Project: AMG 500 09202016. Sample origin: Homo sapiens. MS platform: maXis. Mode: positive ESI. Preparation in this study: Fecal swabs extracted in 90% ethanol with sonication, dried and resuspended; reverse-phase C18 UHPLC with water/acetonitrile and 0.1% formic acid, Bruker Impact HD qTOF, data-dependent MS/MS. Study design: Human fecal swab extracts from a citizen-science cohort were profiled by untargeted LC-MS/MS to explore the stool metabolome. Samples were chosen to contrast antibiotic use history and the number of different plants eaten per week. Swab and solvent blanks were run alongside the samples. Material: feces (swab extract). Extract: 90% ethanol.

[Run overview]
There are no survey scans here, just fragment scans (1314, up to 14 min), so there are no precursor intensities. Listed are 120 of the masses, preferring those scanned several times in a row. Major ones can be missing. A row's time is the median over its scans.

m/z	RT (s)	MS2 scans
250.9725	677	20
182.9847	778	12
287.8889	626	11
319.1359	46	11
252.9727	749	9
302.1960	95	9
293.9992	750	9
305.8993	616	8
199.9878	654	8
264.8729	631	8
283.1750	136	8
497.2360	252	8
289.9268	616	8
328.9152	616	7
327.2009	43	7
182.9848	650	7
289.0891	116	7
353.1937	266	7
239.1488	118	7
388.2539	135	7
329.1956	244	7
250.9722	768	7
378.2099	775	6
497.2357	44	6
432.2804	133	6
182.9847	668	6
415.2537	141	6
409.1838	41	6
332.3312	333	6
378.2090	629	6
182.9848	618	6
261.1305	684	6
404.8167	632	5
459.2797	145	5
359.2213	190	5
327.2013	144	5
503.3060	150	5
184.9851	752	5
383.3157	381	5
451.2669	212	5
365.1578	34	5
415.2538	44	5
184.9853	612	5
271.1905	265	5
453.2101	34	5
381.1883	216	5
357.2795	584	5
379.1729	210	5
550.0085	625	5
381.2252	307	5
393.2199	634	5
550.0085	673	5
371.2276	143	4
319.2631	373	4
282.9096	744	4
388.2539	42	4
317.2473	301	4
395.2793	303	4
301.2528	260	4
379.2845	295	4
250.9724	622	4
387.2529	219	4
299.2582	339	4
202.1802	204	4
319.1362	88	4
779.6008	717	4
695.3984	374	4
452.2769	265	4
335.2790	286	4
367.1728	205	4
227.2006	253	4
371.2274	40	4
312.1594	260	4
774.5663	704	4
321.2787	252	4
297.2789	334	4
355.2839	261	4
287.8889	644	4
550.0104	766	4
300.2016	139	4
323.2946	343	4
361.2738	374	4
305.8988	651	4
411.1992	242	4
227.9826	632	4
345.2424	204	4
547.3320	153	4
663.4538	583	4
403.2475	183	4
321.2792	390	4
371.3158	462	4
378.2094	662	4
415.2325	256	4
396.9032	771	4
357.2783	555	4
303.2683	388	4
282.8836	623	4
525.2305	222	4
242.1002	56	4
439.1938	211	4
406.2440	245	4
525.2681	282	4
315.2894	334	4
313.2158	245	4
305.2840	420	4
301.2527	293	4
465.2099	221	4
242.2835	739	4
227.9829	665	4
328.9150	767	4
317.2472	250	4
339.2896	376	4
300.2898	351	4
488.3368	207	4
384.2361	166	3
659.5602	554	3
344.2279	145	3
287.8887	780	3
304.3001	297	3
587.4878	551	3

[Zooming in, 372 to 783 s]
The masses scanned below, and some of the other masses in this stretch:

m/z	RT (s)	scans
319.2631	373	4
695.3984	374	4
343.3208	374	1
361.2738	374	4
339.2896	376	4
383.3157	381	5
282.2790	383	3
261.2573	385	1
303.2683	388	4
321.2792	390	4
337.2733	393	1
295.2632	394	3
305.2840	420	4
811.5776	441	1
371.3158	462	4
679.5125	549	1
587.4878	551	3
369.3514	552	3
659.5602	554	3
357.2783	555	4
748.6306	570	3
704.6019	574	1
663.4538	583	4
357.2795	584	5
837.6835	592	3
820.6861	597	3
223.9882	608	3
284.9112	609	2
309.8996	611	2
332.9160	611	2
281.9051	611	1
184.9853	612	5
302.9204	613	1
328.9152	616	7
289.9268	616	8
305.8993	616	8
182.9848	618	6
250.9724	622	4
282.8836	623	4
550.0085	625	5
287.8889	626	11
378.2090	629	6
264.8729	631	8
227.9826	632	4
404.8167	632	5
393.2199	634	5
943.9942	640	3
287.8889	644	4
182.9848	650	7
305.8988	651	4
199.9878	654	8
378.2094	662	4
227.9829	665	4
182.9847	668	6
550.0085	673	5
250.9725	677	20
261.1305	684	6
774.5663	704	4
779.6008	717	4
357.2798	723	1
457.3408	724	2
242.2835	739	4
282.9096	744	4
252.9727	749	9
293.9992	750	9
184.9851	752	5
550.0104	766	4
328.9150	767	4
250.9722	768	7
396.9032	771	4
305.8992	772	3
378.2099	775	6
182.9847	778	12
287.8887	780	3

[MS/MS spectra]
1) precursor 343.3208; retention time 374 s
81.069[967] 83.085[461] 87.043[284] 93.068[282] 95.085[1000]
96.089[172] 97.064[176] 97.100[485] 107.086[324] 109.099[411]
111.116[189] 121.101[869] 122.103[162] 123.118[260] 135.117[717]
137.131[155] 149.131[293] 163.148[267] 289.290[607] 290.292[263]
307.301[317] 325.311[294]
Tentative composition C21H43O3+. Another ion of the same compound would help confirm this.
Peaks: m/z 81.069 C6H9+; m/z 83.085 C6H11+; m/z 87.043 C4H7O2+; m/z 95.085 C7H11+; m/z 97.064 C6H9O+; m/z 97.100 C7H13+; m/z 111.116 C8H15+; m/z 121.101 C9H13+; m/z 135.117 C10H15+; m/z 137.131 C10H17+; m/z 149.131 C11H17+

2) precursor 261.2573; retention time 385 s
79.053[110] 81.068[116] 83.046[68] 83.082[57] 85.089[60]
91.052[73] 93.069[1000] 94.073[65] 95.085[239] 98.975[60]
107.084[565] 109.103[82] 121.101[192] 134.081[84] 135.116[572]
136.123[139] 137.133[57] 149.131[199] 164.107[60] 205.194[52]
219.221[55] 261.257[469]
Tentative composition C19H33+. This spectrum alone may not be enough to confirm it.
Peaks: m/z 81.068 C6H9+ (C13H24 lost); m/z 93.069 C7H9+ (C12H24 lost); m/z 95.085 C7H11+ (C12H22 lost); m/z 121.101 C9H13+ (C10H20 lost); m/z 135.116 C10H15+ (C9H18 lost); m/z 137.133 C10H17+ (C9H16 lost); m/z 149.131 C11H17+ (C8H16 lost); m/z 205.194 C15H25+ (C4H8 lost); m/z 261.257 precursor

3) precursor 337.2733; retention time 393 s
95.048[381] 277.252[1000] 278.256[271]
Tentative composition C21H37O3+. Another ion of the same compound would help confirm this.

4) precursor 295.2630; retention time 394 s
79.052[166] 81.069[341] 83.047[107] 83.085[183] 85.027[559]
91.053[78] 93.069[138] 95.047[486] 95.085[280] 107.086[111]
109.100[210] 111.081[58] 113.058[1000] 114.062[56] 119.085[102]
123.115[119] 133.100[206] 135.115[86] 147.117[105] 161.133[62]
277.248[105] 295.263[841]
The ion is C19H35O2+. A better scan would help confirm this.
Peaks: m/z 81.069 C6H9+; m/z 83.085 C6H11+; m/z 85.027 C4H5O2+; m/z 91.053 C7H7+; m/z 93.069 C7H9+; m/z 95.085 C7H11+; m/z 109.100 C8H13+ (C11H22O2 lost); m/z 111.081 C7H11O+ (C12H24O lost); m/z 113.058 C6H9O2+ (C13H26 lost); m/z 119.085 C9H11+; m/z 123.115 C9H15+ (C10H20O2 lost); m/z 133.100 C10H13+; m/z 135.115 C10H15+ (C9H20O2 lost); m/z 147.117 C11H15+; m/z 295.263 precursor

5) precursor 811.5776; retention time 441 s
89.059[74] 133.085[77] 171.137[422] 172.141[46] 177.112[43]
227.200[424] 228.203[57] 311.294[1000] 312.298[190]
The ion is C42H83O14+.

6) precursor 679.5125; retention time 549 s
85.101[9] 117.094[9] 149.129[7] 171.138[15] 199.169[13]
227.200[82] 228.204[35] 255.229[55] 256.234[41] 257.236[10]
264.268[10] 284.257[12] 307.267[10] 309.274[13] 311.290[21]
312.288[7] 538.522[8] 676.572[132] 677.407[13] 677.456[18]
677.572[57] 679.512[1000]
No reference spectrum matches. No confident formula. Fragments with one fitting formula: 171.138 C10H19O2+, 85.101 C6H13+.

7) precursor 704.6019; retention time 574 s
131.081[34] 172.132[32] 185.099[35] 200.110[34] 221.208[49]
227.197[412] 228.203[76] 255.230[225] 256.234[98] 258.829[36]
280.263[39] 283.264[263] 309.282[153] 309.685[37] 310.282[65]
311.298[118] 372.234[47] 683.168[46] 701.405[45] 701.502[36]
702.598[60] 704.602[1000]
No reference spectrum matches. No confident formula. Fragments with one fitting formula: 172.132 C9H18NO2+.

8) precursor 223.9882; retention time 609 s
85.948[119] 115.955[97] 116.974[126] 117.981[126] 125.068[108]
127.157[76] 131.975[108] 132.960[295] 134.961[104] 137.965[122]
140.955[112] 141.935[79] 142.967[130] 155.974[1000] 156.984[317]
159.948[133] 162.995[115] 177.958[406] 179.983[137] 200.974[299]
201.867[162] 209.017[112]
Reads as inorganic or metal-containing ion.

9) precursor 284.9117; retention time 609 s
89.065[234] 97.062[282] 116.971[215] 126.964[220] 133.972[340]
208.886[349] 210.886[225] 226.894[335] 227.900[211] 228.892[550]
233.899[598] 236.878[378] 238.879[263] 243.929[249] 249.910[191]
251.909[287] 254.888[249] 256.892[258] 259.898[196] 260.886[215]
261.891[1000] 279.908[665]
Reads as inorganic or metal-containing ion.

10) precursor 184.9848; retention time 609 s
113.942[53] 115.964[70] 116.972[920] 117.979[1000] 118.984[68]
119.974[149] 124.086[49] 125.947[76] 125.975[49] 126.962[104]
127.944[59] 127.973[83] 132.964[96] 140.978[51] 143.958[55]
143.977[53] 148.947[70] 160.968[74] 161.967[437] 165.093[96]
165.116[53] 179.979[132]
Reads as inorganic or metal-containing ion.

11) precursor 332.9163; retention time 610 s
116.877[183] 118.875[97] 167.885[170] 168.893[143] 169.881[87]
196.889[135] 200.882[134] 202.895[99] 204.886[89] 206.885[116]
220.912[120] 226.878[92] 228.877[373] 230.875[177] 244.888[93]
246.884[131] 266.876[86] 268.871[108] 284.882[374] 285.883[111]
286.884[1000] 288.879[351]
Reads as inorganic or metal-containing ion.

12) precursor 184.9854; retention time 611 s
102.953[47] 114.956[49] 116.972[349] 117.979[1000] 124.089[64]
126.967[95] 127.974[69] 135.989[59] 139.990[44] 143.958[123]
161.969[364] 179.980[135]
Reads as inorganic or metal-containing ion.

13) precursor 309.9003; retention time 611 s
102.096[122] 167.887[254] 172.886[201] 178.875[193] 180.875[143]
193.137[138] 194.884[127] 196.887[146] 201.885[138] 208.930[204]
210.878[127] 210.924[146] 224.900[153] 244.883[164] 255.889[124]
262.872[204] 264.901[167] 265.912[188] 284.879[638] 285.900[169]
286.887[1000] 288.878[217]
Reads as inorganic or metal-containing ion.

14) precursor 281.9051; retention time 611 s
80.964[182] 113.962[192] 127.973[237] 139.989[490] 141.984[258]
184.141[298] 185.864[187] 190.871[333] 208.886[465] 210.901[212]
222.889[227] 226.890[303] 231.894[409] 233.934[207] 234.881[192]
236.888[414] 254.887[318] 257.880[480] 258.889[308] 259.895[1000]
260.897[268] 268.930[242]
Reads as inorganic or metal-containing ion.

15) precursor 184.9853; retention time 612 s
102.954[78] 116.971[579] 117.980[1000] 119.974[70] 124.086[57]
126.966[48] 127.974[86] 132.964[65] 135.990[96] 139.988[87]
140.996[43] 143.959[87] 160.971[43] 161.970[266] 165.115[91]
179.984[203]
Reads as inorganic or metal-containing ion.

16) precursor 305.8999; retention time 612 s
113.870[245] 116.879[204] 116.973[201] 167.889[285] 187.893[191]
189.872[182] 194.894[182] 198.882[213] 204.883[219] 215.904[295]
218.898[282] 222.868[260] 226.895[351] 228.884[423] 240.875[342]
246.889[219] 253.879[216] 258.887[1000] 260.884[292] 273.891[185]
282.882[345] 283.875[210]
Reads as inorganic or metal-containing ion.

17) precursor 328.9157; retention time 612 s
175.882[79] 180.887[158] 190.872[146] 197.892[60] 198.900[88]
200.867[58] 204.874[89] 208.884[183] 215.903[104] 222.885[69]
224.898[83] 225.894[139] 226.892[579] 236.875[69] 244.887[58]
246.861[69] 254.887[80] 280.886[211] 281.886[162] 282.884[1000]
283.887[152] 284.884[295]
Reads as inorganic or metal-containing ion.

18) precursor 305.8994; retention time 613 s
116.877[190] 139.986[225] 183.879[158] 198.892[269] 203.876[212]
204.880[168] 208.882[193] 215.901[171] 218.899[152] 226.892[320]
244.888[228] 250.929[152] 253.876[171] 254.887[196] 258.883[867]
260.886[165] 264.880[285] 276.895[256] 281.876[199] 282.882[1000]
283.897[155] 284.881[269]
Reads as inorganic or metal-containing ion.

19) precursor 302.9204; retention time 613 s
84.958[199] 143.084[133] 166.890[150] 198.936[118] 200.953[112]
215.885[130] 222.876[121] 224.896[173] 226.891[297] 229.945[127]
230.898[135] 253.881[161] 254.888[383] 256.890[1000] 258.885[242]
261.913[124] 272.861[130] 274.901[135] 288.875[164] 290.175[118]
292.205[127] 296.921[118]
Reads as inorganic or metal-containing ion.

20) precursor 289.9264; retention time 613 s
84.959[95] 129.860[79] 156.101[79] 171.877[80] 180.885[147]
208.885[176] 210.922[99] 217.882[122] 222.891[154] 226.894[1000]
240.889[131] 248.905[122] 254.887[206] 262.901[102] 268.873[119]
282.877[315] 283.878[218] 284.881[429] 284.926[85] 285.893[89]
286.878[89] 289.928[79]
Reads as inorganic or metal-containing ion.

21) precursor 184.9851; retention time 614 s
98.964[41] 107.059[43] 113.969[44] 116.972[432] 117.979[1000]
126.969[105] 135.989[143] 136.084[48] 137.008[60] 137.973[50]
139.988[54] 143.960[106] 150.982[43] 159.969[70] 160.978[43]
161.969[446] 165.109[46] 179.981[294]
Reads as inorganic or metal-containing ion.

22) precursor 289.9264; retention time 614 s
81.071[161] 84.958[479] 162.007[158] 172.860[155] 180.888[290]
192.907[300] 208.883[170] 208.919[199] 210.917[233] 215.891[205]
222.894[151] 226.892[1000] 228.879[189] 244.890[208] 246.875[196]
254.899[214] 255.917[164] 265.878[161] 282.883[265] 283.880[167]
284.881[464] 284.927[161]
Reads as inorganic or metal-containing ion.

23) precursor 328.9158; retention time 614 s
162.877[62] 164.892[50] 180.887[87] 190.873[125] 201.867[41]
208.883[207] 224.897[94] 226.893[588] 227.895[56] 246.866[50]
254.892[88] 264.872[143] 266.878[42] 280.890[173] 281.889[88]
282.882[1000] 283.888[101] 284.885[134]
Reads as inorganic or metal-containing ion.

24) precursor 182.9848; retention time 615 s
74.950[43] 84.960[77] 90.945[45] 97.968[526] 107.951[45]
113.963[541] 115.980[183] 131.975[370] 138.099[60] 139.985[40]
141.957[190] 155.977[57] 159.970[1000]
Reads as inorganic or metal-containing ion.

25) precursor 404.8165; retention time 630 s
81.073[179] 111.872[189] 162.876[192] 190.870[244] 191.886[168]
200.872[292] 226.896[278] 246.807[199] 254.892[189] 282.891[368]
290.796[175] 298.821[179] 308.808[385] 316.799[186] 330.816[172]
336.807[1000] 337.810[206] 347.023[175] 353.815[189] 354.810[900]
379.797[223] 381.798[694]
Reads as inorganic or metal-containing ion.

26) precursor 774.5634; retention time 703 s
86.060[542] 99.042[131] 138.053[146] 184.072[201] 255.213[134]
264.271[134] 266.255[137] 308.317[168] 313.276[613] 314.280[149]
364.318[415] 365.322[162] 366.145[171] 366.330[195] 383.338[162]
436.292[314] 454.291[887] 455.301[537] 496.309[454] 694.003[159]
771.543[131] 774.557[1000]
Tentative composition C42H81NO9P+.

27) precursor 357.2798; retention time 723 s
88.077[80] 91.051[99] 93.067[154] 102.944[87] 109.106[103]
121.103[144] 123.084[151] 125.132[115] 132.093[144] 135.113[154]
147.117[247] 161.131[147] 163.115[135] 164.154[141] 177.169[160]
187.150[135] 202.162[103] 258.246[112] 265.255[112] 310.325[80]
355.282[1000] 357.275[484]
The ion is C24H37O2+. A better scan would help confirm this. Much of the strong signal is not assigned to this ion.

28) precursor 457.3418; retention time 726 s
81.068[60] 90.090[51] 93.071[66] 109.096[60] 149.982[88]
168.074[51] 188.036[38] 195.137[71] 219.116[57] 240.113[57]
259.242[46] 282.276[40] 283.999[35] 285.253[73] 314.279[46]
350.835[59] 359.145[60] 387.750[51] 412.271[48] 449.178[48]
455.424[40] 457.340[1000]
Tentative composition C24H51NaO4P+. Another ion of the same compound would help confirm this.

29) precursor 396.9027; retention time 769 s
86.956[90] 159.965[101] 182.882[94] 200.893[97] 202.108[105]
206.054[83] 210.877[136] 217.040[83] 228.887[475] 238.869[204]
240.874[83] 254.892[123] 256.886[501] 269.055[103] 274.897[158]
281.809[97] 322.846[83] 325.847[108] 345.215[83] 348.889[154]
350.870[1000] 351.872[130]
Reads as inorganic or metal-containing ion.

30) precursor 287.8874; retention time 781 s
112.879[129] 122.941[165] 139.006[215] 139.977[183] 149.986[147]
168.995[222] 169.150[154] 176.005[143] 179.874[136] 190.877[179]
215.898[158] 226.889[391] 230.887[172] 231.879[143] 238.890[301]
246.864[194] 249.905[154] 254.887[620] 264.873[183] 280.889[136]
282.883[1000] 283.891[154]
Reads as inorganic or metal-containing ion.

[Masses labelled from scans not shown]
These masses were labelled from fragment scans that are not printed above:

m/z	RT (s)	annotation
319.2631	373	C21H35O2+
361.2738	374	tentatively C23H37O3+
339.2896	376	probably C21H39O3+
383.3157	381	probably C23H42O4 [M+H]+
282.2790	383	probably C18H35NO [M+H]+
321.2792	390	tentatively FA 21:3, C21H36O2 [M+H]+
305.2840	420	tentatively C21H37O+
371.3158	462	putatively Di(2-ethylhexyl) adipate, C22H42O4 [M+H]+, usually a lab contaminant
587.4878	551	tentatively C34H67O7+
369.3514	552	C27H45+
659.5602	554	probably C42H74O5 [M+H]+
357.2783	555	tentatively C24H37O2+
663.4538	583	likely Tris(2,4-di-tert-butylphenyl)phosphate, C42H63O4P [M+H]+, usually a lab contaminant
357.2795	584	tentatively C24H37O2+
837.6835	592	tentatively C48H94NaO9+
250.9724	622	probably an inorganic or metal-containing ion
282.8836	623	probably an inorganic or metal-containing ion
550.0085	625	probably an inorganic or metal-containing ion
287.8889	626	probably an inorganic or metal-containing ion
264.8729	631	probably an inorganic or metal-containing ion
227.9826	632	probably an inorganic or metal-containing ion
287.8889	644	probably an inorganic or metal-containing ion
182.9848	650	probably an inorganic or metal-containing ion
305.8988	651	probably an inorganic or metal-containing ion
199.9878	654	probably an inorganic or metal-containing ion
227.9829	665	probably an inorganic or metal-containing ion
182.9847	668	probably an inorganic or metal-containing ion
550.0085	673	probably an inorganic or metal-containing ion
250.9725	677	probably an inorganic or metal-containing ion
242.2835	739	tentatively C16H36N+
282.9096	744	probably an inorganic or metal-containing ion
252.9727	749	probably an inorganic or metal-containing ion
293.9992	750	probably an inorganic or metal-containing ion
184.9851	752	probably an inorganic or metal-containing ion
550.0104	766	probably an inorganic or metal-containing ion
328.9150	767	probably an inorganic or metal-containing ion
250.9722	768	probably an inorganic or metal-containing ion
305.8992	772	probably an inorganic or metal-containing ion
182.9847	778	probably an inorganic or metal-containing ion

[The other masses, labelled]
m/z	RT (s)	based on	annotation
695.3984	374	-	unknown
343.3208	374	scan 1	tentatively C21H43O3+
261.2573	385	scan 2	tentatively C19H33+
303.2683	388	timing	probably [M+H-H2O]+ of the molecule that gives 321.2792 (tentatively FA 21:3)
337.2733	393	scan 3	tentatively C21H37O3+
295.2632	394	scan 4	probably C19H35O2+
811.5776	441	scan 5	probably C42H83O14+
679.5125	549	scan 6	unknown
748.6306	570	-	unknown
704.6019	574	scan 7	unknown
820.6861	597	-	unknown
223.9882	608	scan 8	probably an inorganic or metal-containing ion
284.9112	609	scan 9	probably an inorganic or metal-containing ion
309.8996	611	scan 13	probably an inorganic or metal-containing ion
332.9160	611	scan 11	probably an inorganic or metal-containing ion
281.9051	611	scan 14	probably an inorganic or metal-containing ion
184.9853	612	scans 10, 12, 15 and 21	probably an inorganic or metal-containing ion
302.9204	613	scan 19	probably an inorganic or metal-containing ion
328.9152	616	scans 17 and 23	probably an inorganic or metal-containing ion
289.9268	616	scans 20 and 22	probably an inorganic or metal-containing ion
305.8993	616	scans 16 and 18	probably an inorganic or metal-containing ion
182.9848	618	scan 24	probably an inorganic or metal-containing ion
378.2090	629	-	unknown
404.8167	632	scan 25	probably an inorganic or metal-containing ion
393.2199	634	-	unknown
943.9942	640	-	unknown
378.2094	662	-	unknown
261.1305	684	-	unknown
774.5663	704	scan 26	tentatively C42H81NO9P+
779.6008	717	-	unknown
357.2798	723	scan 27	probably C24H37O2+ (the spectrum may be mixed)
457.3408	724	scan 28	tentatively C24H51NaO4P+
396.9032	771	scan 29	probably an inorganic or metal-containing ion
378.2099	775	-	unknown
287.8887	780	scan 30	probably an inorganic or metal-containing ion

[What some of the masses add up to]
- At 390 s, 2 masses probably come from one molecule, tentatively FA 21:3 (C21H36O2): 321.2792 [M+H]+ and 303.2683 [M+H-H2O]+.